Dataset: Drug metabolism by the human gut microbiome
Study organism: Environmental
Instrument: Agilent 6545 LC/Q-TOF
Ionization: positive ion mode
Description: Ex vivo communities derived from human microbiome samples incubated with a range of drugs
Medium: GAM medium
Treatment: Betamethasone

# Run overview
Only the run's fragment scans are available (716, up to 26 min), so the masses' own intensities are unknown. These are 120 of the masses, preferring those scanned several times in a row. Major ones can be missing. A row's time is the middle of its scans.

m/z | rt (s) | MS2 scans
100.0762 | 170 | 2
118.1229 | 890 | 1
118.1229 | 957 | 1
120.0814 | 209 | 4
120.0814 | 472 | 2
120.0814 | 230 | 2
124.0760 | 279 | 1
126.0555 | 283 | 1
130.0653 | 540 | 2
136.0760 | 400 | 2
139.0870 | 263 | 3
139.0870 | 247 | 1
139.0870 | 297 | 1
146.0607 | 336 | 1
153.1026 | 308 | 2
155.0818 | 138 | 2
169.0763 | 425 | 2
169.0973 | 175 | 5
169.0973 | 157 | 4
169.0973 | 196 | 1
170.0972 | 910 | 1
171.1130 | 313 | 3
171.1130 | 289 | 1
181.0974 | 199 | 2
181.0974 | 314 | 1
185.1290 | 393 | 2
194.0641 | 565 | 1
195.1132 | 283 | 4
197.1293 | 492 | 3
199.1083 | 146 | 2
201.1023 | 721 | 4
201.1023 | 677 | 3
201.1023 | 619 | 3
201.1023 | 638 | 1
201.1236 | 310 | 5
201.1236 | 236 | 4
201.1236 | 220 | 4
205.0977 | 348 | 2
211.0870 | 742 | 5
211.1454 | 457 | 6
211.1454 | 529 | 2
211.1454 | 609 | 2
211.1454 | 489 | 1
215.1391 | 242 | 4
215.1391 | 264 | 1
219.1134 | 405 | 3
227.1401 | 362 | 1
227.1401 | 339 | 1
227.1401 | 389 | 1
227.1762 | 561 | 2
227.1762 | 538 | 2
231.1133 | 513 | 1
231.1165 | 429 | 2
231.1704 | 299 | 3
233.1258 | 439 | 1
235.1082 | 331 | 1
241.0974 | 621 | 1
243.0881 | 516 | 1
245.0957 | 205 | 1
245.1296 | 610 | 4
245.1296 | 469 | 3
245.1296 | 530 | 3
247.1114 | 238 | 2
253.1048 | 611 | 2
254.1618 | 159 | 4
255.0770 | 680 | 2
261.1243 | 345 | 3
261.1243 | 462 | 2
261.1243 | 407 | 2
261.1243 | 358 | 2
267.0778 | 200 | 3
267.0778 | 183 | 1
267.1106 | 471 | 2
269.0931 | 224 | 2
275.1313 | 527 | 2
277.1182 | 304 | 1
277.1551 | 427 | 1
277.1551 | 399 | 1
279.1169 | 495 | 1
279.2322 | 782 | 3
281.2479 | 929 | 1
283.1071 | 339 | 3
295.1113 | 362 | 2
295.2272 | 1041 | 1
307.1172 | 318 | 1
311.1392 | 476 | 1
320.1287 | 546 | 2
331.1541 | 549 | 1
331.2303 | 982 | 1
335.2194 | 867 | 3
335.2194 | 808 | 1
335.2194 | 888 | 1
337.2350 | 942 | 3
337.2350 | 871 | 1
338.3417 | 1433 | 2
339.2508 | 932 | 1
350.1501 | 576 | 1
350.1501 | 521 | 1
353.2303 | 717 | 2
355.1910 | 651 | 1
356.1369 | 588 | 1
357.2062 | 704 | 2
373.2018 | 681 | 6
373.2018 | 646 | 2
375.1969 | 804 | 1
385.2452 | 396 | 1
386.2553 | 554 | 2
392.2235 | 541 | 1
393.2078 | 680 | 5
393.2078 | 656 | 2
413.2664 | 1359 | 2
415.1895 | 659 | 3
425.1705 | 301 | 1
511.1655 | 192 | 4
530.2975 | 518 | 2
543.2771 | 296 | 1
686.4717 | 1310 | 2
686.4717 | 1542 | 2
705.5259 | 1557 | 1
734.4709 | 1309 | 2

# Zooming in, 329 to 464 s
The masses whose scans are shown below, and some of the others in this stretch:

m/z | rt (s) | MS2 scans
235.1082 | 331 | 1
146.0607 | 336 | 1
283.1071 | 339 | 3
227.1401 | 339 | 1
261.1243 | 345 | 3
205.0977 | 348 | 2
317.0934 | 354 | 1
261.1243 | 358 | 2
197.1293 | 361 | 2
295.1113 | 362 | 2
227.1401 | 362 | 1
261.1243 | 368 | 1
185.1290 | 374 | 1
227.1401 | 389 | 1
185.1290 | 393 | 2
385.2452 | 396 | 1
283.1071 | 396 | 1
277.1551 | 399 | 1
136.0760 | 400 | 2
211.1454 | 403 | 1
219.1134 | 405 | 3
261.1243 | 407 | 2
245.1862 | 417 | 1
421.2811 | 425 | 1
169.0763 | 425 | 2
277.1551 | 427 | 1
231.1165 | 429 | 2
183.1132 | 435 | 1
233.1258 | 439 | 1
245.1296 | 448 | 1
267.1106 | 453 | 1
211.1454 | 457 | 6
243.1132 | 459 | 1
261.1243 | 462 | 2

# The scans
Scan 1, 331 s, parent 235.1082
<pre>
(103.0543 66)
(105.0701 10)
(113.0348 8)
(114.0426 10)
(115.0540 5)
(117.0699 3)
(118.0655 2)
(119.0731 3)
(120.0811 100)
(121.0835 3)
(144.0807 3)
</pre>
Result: Ion C12H15N2O3+, likely [M+H]+ of C12H14N2O3; structure open. Class: Carboxylic acids and derivatives.
Peak assignments:
m/z 103.0543 C8H7+
m/z 105.0701 C8H9+
m/z 113.0348 C4H5N2O2+
m/z 115.0540 C9H7+
m/z 120.0811 C8H10N+
Ranked candidates for C12H14N2O3 [M+H]+:
CYCLO(-PHE-SER), O=C1NC(Cc2ccccc2)C(=O)NC1CO, p=41%
6-benzyl-3-hydroxy-3-methylpiperazine-2,5-dione, CC1(O)NC(=O)C(Cc2ccccc2)NC1=O, p=6%
NC(CO)C1=NC(Cc2ccccc2)C(=O)O1 (in silico), p=3%
other, p=50%

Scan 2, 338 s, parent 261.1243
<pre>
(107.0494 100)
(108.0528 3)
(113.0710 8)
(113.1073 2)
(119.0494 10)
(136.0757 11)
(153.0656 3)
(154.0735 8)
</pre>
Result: [M+H]+ of C14H16N2O3. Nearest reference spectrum cyclo(tyrosyl-prolyl), C1(Cc2ccc(O)cc2)NC(=O)C2CCCN2C1=O; the fit is partial, so an isomer is as likely. Belongs to Organic acids and derivatives > Carboxylic acids and derivatives.
Peak assignments:
m/z 107.0494 C7H7O+
m/z 113.0710 C5H9N2O+
m/z 119.0494 C8H7O+
m/z 136.0757 C8H10NO+
m/z 153.0656 C7H9N2O2+

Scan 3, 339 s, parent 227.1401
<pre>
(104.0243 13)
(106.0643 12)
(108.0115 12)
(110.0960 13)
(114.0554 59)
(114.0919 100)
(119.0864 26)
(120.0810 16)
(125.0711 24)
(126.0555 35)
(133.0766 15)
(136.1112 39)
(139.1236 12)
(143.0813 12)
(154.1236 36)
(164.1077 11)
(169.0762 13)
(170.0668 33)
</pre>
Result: Ion formula probably C11H19N2O3+. This spectrum alone may not be enough to confirm it.
Peak assignments:
m/z 106.0643 C7H8N+
m/z 110.0960 C7H12N+
m/z 114.0554 C5H8NO2+
m/z 114.0919 C6H12NO+
m/z 119.0864 C9H11+
m/z 120.0810 C8H10N+
m/z 125.0711 C6H9N2O+
m/z 126.0555 C6H8NO2+
m/z 133.0766 C8H9N2+
m/z 136.1112 C9H14N+ (loss of C2H5NO3)
m/z 139.1236 C8H15N2+ (loss of C3H4O3)
m/z 143.0813 C6H11N2O2+ (loss of C5H8O)
m/z 154.1236 C9H16NO+ (loss of C2H3NO2)
m/z 164.1077 C10H14NO+ (loss of CH5NO2)

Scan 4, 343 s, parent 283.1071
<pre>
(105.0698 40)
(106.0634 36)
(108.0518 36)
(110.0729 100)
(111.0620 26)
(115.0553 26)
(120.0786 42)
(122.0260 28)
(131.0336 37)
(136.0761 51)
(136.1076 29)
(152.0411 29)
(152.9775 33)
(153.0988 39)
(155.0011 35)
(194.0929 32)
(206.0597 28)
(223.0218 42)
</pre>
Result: By mass alone: 136.0761 C8H10NO+, 105.0698 C8H9+. Possible markers: 136.0761 (tyrosine immonium). Formula: undetermined. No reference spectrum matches.

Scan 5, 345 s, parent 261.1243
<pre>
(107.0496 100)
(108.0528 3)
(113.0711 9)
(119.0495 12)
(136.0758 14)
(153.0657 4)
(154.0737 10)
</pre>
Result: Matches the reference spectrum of cyclo(tyrosyl-prolyl). Formula C14H16N2O3, ion [M+H]+, structure O=C1NC(Cc2ccc(O)cc2)C(=O)N2CCCC12.
Peak assignments:
m/z 107.0496 C7H7O+ hydroxybenzyl
m/z 113.0711 C5H9N2O+
m/z 119.0495 C8H7O+
m/z 136.0758 C8H10NO+ tyrosine immonium
m/z 153.0657 C7H9N2O2+ (*C1NC(=O)C2CCCN2C1=O)

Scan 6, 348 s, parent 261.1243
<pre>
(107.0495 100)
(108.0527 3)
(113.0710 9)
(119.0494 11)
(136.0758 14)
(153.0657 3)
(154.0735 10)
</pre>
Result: Level 3: C14H16N2O3 | [M+H]+ | cyclo(tyrosyl-prolyl) or isomer | O=C1NC(Cc2ccc(O)cc2)C(=O)N2CCCC12.
Peak assignments:
m/z 107.0495 C7H7O+
m/z 113.0710 C5H9N2O+
m/z 119.0494 C8H7O+
m/z 136.0758 C8H10NO+
m/z 153.0657 C7H9N2O2+
m/z 154.0735 C7H10N2O2+•

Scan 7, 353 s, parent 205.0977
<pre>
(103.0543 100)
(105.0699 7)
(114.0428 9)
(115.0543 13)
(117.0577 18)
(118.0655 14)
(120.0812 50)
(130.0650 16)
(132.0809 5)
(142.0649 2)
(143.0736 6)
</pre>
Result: The ion is C11H13N2O2+. Class: Carboxylic acids and derivatives.
Peak assignments:
m/z 103.0543 C8H7+
m/z 105.0699 C8H9+
m/z 115.0543 C9H7+ (loss of C2H6N2O2)
m/z 117.0577 C8H7N+•
m/z 118.0655 C8H8N+ (loss of C3H5NO2)
m/z 120.0812 C8H10N+ (loss of C3H3NO2)
m/z 130.0650 C9H8N+ (loss of C2H5NO2)
m/z 132.0809 C9H10N+ (loss of C2H3NO2)

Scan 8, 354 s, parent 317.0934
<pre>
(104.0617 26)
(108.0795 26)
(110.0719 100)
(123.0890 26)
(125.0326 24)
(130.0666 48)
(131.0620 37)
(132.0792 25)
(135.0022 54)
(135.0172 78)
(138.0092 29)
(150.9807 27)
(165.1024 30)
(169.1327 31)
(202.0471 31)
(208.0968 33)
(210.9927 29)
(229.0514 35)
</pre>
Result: By mass alone: 165.1024 C9H13N2O+. Formula: undetermined. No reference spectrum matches.

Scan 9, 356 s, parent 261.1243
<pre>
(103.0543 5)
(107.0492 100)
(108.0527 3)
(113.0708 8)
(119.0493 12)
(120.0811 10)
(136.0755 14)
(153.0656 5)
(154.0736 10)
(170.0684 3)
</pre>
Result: Tentative: cyclo(tyrosyl-prolyl) (C14H16N2O3, [M+H]+), O=C1NC(Cc2ccc(O)cc2)C(=O)N2CCCC12, or a close isomer.
Peak assignments:
m/z 107.0492 C7H7O+
m/z 113.0708 C5H9N2O+
m/z 119.0493 C8H7O+
m/z 136.0755 C8H10NO+
m/z 153.0656 C7H9N2O2+

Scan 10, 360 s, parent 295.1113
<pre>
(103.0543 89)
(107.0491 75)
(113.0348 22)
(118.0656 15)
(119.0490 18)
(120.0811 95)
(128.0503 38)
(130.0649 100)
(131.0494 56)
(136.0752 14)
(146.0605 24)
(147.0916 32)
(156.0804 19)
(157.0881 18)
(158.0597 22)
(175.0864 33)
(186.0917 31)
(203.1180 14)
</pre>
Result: Ion C14H19N2O3S+, likely [M+H]+ of C14H18N2O3S; structure open. Class: Carboxylic acids and derivatives.
Peak assignments:
m/z 103.0543 C8H7+
m/z 107.0491 C7H7O+
m/z 113.0348 C4H5N2O2+
m/z 118.0656 C8H8N+
m/z 119.0490 C8H7O+
m/z 120.0811 C8H10N+
m/z 128.0503 C9H6N+
m/z 130.0649 C9H8N+
m/z 131.0494 C9H7O+
m/z 136.0752 C8H10NO+
m/z 146.0605 C9H8NO+
m/z 147.0916 C9H11N2+
m/z 156.0804 C11H10N+
m/z 157.0881 C11H11N+•
m/z 158.0597 C10H8NO+
m/z 175.0864 C10H11N2O+
m/z 186.0917 C12H12NO+
m/z 203.1180 C12H15N2O+ (loss of C2H4O2S)

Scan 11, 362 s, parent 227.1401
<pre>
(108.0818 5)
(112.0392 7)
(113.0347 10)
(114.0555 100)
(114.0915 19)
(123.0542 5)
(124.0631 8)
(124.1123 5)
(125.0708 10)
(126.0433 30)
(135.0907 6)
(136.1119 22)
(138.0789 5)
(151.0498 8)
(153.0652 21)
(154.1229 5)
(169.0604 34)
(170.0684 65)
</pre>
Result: Tentatively cyclo(L-Leu-L-4-Hyp), CC(C)CC1NC(=O)C2CC(O)CN2C1=O or a related isomer (C11H18N2O3, [M+H]+).
Peak assignments:
m/z 108.0818 C7H10N+
m/z 112.0392 C5H6NO2+
m/z 113.0347 C4H5N2O2+
m/z 114.0555 C5H8NO2+
m/z 114.0915 C6H12NO+
m/z 124.1123 C8H14N+
m/z 125.0708 C6H9N2O+
m/z 126.0433 C5H6N2O2+•
m/z 136.1119 C9H14N+ (loss of C2H5NO3)
m/z 153.0652 C7H9N2O2+ (loss of C4H10O)
m/z 154.1229 C9H16NO+ (loss of C2H3NO2)
m/z 169.0604 C7H9N2O3+ (loss of C4H10)
m/z 170.0684 C7H10N2O3+•
Ranked candidates for C11H18N2O3 [M+H]+:
cyclo(L-Leu-L-4-Hyp), CC(C)CC1NC(=O)C2CC(O)CN2C1=O, p=9%
CC(C)CC1NC(=O)C2C(O)CCN2C1=O, p=5%
other, p=86%

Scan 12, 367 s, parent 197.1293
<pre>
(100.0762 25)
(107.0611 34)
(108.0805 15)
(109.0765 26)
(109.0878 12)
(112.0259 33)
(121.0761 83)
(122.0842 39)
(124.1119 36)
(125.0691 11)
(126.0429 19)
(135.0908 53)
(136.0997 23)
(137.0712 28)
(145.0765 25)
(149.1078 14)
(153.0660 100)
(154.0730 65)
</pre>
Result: By mass alone: 153.0660 C7H9N2O2+, 149.1078 C9H13N2+, 137.0712 C7H9N2O+, 124.1119 C8H14N+, 121.0761 C7H9N2+, 109.0765 C6H9N2+, 108.0805 C7H10N+, 100.0762 C5H10NO+. Formula: undetermined. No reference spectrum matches.

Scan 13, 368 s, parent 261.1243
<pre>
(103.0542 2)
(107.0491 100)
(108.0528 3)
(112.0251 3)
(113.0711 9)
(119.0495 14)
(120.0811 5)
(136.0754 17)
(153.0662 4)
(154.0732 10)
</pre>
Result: Formula C14H16N2O3, ion [M+H]+. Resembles cyclo(tyrosyl-prolyl) (O=C1NC(Cc2ccc(O)cc2)C(=O)N2CCCC12) but not peak for peak; possibly an isomer.
Peak assignments:
m/z 107.0491 C7H7O+
m/z 113.0711 C5H9N2O+
m/z 119.0495 C8H7O+
m/z 136.0754 C8H10NO+
m/z 153.0662 C7H9N2O2+

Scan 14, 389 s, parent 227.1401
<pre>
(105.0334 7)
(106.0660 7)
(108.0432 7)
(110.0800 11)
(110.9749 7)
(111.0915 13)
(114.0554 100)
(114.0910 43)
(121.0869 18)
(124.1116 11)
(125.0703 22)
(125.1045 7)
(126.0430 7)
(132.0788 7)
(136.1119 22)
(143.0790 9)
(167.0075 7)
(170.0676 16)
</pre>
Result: Ion C11H19N2O3+, likely [M+H]+ of C11H18N2O3; structure open.
Peak assignments:
m/z 105.0334 C7H5O+
m/z 106.0660 C7H8N+
m/z 111.0915 C6H11N2+
m/z 114.0554 C5H8NO2+
m/z 114.0910 C6H12NO+
m/z 121.0869 C5H13O3+
m/z 124.1116 C8H14N+
m/z 125.0703 C6H9N2O+
m/z 136.1119 C9H14N+ (loss of C2H5NO3)
Ranked candidates for C11H18N2O3 [M+H]+:
cyclo(L-Leu-L-4-Hyp), CC(C)CC1NC(=O)C2CC(O)CN2C1=O, p=8%
CC(C)CC1NC(=O)C2C(O)CCN2C1=O, p=5%
other, p=87%

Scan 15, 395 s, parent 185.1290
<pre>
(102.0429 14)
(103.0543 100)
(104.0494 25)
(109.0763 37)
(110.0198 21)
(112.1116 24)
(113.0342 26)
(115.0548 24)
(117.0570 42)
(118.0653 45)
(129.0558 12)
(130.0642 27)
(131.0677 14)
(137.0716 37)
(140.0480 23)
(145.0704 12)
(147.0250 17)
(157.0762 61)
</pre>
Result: Ion formula probably C9H17N2O2+.
Peak assignments:
m/z 103.0543 C8H7+
m/z 104.0494 C7H6N+
m/z 109.0763 C6H9N2+ (loss of C3H8O2)
m/z 112.1116 C7H14N+ (loss of C2H3NO2)
m/z 113.0342 C4H5N2O2+ (loss of C5H12)
m/z 117.0570 C8H7N+•
m/z 118.0653 C8H8N+
m/z 137.0716 C7H9N2O+

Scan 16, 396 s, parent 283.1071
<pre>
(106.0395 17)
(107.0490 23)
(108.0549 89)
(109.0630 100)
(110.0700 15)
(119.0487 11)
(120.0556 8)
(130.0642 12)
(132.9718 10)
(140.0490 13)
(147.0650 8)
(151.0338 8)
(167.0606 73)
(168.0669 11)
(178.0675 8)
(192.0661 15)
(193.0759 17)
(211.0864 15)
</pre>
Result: By mass alone: 120.0556 C6H6N3+, 107.0490 C7H7O+, 106.0395 C5H4N3+. Formula: undetermined. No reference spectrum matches.

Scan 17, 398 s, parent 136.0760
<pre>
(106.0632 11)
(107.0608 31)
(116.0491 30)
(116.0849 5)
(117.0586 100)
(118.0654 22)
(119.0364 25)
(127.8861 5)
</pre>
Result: Ion formula probably C8H10NO+. This scan alone may not settle the call.

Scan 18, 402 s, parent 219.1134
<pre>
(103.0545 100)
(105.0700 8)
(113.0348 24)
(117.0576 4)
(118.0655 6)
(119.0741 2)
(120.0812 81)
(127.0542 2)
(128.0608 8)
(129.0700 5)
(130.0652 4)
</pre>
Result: Ion C12H15N2O2+, likely [M+H]+ of C12H14N2O2; structure open.
Peak assignments:
m/z 103.0545 C8H7+
m/z 105.0700 C8H9+
m/z 113.0348 C4H5N2O2+
m/z 118.0655 C8H8N+
m/z 120.0812 C8H10N+ (loss of C4H5NO2)
m/z 129.0700 C10H9+ (loss of C2H6N2O2)
m/z 130.0652 C9H8N+ (loss of C3H7NO2)
Ranked candidates for C12H14N2O2 [M+H]+:
Cyclo(L-Phe-Ala), CC1NC(=O)C(Cc2ccccc2)NC1=O, p=15%
other, p=85%

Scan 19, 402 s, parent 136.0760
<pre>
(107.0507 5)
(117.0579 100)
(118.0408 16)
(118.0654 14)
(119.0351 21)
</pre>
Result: The ion is C8H10NO+. Possibly formed in the source.
Peak assignments:
m/z 117.0579 C8H7N+•
m/z 118.0408 C8H6O+•
m/z 118.0654 C8H8N+ (loss of H2O)

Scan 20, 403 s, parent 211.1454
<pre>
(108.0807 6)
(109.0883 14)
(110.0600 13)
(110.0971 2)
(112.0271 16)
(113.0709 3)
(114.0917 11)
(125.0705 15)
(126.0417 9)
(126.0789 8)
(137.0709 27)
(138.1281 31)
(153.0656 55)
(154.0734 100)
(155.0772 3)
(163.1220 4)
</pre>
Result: [M+H]+ of C11H18N2O2; probably Cyclo(proline-leucine), CC(C)CC1NC(=O)C2CCCN2C1=O or a near isomer. Class: Carboxylic acids and derivatives.
Peak assignments:
m/z 108.0807 C7H10N+
m/z 110.0600 C6H8NO+
m/z 112.0271 C4H4N2O2+•
m/z 114.0917 C6H12NO+ (loss of C5H7NO)
m/z 125.0705 C6H9N2O+ (loss of C5H10O)
m/z 137.0709 C7H9N2O+ (loss of C4H10O)
m/z 138.1281 C9H16N+ (loss of C2H3NO2)
m/z 153.0656 C7H9N2O2+ (loss of C4H10)
m/z 154.0734 C7H10N2O2+•
Ranked candidates for C11H18N2O2 [M+H]+:
Cyclo(proline-leucine), CC(C)CC1NC(=O)C2CCCN2C1=O, p=36%
other, p=64%

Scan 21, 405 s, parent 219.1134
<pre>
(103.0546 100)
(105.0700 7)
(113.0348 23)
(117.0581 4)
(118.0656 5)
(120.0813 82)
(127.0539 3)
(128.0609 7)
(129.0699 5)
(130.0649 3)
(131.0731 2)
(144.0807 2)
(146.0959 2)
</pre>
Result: Ion C12H15N2O2+, likely [M+H]+ of C12H14N2O2; structure open.
Peak assignments:
m/z 103.0546 C8H7+
m/z 105.0700 C8H9+
m/z 113.0348 C4H5N2O2+
m/z 118.0656 C8H8N+
m/z 120.0813 C8H10N+ (loss of C4H5NO2)
m/z 129.0699 C10H9+ (loss of C2H6N2O2)
Ranked candidates for C12H14N2O2 [M+H]+:
Cyclo(L-Phe-Ala), CC1NC(=O)C(Cc2ccccc2)NC1=O, p=15%
other, p=85%

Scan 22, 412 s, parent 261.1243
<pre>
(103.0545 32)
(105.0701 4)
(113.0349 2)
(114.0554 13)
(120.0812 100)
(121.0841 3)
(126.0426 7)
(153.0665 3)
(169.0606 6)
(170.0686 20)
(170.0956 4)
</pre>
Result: Level 3: C14H16N2O3 | [M+H]+ | cyclo(Phe-4-Hyp) or isomer | O=C1NC(Cc2ccccc2)C(=O)N2CC(O)CC12. (Organic acids and derivatives > Carboxylic acids and derivatives).
Peak assignments:
m/z 103.0545 C8H7+
m/z 105.0701 C8H9+
m/z 113.0349 C4H5N2O2+
m/z 114.0554 C5H8NO2+
m/z 120.0812 C8H10N+
m/z 153.0665 C7H9N2O2+
m/z 169.0606 C7H9N2O3+ (loss of C7H8)
m/z 170.0686 C7H10N2O3+•

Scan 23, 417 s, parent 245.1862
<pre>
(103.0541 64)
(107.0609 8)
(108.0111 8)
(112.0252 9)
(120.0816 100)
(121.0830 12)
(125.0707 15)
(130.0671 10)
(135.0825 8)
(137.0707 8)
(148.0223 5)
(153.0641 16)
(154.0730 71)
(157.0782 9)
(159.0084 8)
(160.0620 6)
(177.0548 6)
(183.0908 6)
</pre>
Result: Ion formula probably C12H25N2O3+.
Peak assignments:
m/z 103.0541 C8H7+
m/z 107.0609 C6H7N2+
m/z 120.0816 C8H10N+
m/z 125.0707 C6H9N2O+

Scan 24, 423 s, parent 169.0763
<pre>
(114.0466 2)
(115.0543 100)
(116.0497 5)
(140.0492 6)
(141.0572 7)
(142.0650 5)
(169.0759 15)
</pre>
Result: Norharman, C11H8N2, [M+H]+, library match (level 2). SMILES c12ccccc1c1ccncc1[nH]2.
Peak assignments:
m/z 115.0543 C9H7+ (loss of C2H2N2)
m/z 116.0497 C8H6N+ (loss of C3H3N)
m/z 140.0492 C10H6N+ (loss of CH3N)
m/z 142.0650 C10H8N+ (loss of HCN)
m/z 169.0759 C11H9N2+ (precursor)

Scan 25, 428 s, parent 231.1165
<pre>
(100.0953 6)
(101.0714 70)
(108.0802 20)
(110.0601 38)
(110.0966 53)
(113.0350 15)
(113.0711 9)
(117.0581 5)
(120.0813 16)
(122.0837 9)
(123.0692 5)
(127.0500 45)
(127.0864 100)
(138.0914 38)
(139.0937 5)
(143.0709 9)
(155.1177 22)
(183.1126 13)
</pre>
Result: Ion formula probably C10H19N2O2S+. This spectrum alone may not be enough to confirm it.
Peak assignments:
m/z 101.0714 C4H9N2O+
m/z 108.0802 C7H10N+
m/z 110.0601 C6H8NO+
m/z 110.0966 C7H12N+
m/z 113.0350 C4H5N2O2+
m/z 113.0711 C5H9N2O+
m/z 120.0813 C8H10N+
m/z 127.0500 C5H7N2O2+
m/z 127.0864 C6H11N2O+
m/z 138.0914 C8H12NO+ (loss of C2H7NOS)
m/z 155.1177 C8H15N2O+ (loss of C2H4OS)
m/z 183.1126 C9H15N2O2+ (loss of CH4S)
Ranked candidates for C10H18N2O2S [M+H]+:
3-(2-methylsulfanylethyl)-6-propan-2-ylpiperazine-2,5-dione, CSCCC1NC(=O)C(C(C)C)NC1=O, p=51%
other, p=49%

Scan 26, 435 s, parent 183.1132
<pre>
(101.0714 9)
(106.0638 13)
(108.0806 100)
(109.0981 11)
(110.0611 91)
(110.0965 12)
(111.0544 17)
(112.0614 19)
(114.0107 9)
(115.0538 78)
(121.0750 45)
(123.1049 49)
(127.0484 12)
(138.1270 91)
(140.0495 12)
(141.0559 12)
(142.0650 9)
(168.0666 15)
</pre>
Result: Neutral losses: C2H5NO2 to 108.0806. By mass alone: 110.0965 C7H12N+, 108.0806 C7H10N+, 101.0714 C4H9N2O+. Formula: undetermined. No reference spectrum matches.

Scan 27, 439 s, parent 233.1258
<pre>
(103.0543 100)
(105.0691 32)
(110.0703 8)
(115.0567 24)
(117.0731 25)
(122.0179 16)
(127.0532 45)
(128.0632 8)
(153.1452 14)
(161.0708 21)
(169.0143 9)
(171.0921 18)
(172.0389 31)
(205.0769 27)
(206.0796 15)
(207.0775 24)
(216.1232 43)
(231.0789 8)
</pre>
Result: Formula: undetermined. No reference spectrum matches.

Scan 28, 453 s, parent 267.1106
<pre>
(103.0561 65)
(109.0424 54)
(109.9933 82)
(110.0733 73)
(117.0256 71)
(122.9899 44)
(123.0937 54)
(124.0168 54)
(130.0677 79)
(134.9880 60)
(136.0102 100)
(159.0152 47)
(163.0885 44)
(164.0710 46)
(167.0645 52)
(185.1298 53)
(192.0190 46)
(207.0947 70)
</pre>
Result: The ion is C14H16N2NaO2+. Another ion of the same compound would help confirm this. Much of the strong signal is not assigned to this ion.

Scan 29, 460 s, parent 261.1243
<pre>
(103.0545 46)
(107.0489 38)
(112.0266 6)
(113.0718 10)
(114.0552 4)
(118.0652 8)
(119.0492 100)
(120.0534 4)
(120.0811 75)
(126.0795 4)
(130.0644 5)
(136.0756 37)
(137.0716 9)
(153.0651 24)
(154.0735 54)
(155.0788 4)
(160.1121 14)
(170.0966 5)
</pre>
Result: [M+H]+ of C14H16N2O3; probably cyclo(tyrosyl-prolyl), O=C1NC(Cc2ccc(O)cc2)C(=O)N2CCCC12 or a near isomer.
Peak assignments:
m/z 103.0545 C8H7+
m/z 107.0489 C7H7O+
m/z 113.0718 C5H9N2O+
m/z 118.0652 C8H8N+
m/z 119.0492 C8H7O+
m/z 120.0811 C8H10N+
m/z 130.0644 C9H8N+
m/z 136.0756 C8H10NO+
m/z 137.0716 C7H9N2O+
m/z 153.0651 C7H9N2O2+
m/z 154.0735 C7H10N2O2+•
m/z 160.1121 C11H14N+
m/z 170.0966 C12H12N+ (loss of C2H5NO3)
Ranked candidates for C14H16N2O3 [M+H]+:
cyclo(tyrosyl-prolyl), O=C1NC(Cc2ccc(O)cc2)C(=O)N2CCCC12, p=49%
cyclo(-L-Phe-D-6-Hyp), O=C1C(Cc2ccccc2)N=C(O)C2(O)CCCN12, p=14%
O=C1NC2CCCN(C2=O)C1Cc1ccc(O)cc1, p=4%
cyclo(Phe-4-Hyp), O=C1C(Cc2ccccc2)N=C(O)C2CC(O)CN12, p=4%
other, p=29%

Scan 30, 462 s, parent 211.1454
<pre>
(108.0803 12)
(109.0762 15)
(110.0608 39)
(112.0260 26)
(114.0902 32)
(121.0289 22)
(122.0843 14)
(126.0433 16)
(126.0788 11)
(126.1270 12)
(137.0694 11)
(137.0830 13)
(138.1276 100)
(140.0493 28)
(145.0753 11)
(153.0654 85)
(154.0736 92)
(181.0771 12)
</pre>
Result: Tentatively Cyclo(proline-leucine), CC(C)CC1NC(=O)C2CCCN2C1=O or a related isomer (C11H18N2O2, [M+H]+). Class: Carboxylic acids and derivatives.
Peak assignments:
m/z 108.0803 C7H10N+
m/z 109.0762 C6H9N2+
m/z 110.0608 C6H8NO+
m/z 112.0260 C4H4N2O2+•
m/z 122.0843 C7H10N2+•
m/z 126.0433 C5H6N2O2+•
m/z 126.1270 C8H16N+ (loss of C3H3NO2)
m/z 137.0830 C8H11NO+•
m/z 138.1276 C9H16N+ (loss of C2H3NO2)
m/z 145.0753 C9H9N2+
m/z 153.0654 C7H9N2O2+ (loss of C4H10)
m/z 154.0736 C7H10N2O2+•
Ranked candidates for C11H18N2O2 [M+H]+:
Cyclo(proline-leucine), CC(C)CC1NC(=O)C2CCCN2C1=O, p=34%
other, p=66%

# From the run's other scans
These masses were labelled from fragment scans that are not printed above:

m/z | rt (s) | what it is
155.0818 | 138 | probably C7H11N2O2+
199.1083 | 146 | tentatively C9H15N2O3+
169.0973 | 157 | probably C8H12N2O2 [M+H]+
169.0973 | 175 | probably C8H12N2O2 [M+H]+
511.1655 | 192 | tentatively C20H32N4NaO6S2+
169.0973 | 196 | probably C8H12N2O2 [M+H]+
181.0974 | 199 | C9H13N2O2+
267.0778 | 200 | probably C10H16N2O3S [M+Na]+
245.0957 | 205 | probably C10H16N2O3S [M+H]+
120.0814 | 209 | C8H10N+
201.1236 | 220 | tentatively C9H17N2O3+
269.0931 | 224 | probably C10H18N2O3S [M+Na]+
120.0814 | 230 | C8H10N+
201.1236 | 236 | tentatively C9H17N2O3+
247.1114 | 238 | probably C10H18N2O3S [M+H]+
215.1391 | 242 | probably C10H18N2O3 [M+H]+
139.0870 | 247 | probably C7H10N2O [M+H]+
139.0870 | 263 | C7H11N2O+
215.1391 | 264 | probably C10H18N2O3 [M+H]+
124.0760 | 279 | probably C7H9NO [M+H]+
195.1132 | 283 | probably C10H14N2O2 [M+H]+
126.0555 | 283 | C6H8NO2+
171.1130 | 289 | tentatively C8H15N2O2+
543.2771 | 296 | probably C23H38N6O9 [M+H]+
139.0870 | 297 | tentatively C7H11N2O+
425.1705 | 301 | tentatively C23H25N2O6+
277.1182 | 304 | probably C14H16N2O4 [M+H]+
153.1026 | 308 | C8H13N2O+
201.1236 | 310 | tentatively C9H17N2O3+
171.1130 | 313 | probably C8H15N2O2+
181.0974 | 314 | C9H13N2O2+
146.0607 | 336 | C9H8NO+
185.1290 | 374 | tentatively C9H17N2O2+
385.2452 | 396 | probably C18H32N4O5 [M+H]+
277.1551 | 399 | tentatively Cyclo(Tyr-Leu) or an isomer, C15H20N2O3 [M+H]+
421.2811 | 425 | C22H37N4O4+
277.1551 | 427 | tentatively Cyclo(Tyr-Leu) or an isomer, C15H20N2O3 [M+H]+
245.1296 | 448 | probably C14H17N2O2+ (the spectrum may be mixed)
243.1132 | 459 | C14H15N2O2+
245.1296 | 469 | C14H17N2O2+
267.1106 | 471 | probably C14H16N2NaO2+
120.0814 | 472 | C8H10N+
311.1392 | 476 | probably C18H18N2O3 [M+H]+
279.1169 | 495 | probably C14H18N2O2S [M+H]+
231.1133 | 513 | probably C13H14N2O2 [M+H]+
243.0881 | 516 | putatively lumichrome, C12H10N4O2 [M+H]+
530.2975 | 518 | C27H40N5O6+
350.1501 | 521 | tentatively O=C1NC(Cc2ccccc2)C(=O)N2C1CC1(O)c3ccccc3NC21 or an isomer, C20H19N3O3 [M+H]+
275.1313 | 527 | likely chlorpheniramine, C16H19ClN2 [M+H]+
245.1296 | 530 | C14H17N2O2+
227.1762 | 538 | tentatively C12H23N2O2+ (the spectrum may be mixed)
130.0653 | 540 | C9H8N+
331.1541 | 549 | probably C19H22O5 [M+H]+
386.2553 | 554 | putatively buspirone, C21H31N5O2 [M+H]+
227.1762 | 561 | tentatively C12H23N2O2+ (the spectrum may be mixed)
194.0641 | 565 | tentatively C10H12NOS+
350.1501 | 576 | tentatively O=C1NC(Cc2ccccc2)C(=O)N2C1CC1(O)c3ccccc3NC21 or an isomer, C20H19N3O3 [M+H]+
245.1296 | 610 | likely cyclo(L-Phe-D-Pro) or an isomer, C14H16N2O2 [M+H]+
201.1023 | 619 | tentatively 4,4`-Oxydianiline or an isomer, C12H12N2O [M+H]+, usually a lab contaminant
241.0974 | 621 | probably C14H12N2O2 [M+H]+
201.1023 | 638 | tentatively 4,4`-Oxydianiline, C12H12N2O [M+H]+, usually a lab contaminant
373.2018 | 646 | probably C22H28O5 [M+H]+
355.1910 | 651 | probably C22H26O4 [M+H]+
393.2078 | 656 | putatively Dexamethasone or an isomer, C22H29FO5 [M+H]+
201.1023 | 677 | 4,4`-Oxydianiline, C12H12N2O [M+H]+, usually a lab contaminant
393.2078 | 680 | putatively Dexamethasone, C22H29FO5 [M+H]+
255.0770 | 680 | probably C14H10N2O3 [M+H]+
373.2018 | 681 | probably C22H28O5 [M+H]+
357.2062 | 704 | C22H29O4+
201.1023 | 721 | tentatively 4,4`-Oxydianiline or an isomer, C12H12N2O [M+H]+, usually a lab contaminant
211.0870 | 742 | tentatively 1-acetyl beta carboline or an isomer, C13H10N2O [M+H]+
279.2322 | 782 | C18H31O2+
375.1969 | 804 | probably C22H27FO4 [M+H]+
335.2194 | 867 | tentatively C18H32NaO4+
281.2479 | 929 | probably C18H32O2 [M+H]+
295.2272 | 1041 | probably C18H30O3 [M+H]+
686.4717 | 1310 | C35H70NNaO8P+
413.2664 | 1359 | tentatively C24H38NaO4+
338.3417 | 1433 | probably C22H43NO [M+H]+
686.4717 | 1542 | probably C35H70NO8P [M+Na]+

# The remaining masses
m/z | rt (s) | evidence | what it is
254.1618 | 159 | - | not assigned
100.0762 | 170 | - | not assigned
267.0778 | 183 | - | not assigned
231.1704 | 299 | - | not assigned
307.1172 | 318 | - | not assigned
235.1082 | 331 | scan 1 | probably C12H14N2O3 [M+H]+
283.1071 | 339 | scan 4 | not assigned
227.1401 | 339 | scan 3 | tentatively C11H19N2O3+
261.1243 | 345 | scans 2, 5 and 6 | putatively cyclo(tyrosyl-prolyl), C14H16N2O3 [M+H]+
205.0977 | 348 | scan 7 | C11H13N2O2+
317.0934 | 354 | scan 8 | not assigned
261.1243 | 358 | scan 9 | tentatively cyclo(tyrosyl-prolyl) or an isomer, C14H16N2O3 [M+H]+
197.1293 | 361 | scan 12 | not assigned
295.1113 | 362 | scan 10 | probably C14H18N2O3S [M+H]+
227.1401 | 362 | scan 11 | tentatively cyclo(L-Leu-L-4-Hyp) or an isomer, C11H18N2O3 [M+H]+
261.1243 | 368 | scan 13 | tentatively cyclo(tyrosyl-prolyl) or an isomer, C14H16N2O3 [M+H]+
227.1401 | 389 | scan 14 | probably C11H18N2O3 [M+H]+
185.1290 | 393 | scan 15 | tentatively C9H17N2O2+
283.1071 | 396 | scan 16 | not assigned
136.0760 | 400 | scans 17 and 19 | tentatively C8H10NO+
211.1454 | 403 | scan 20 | likely Cyclo(proline-leucine) or an isomer, C11H18N2O2 [M+H]+
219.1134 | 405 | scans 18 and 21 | probably C12H14N2O2 [M+H]+
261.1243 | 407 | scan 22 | tentatively cyclo(Phe-4-Hyp) or an isomer, C14H16N2O3 [M+H]+
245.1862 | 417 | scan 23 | tentatively C12H25N2O3+
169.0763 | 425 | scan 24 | putatively Norharman, C11H8N2 [M+H]+
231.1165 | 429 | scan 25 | tentatively C10H19N2O2S+
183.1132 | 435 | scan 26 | not assigned
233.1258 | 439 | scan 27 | not assigned
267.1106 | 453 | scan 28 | probably C14H16N2NaO2+ (the spectrum may be mixed)
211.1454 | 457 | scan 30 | tentatively Cyclo(proline-leucine) or an isomer, C11H18N2O2 [M+H]+
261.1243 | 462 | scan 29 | likely cyclo(tyrosyl-prolyl) or an isomer, C14H16N2O3 [M+H]+
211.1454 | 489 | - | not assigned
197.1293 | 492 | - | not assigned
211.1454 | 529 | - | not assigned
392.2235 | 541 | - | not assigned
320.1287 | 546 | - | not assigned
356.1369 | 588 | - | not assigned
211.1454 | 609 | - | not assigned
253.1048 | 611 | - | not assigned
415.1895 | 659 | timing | probably [M+Na]+ of the molecule that gives 393.2078 (putatively Dexamethasone or an isomer)
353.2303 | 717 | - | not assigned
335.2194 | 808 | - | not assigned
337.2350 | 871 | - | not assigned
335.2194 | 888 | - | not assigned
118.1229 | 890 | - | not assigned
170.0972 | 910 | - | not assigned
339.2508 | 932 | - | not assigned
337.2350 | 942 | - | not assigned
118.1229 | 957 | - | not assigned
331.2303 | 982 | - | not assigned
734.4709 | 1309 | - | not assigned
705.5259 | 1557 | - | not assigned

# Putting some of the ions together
- At 656 s, 2 masses probably come from one molecule, putatively Dexamethasone or an isomer (C22H29FO5): 393.2078 [M+H]+ and 415.1895 [M+Na]+.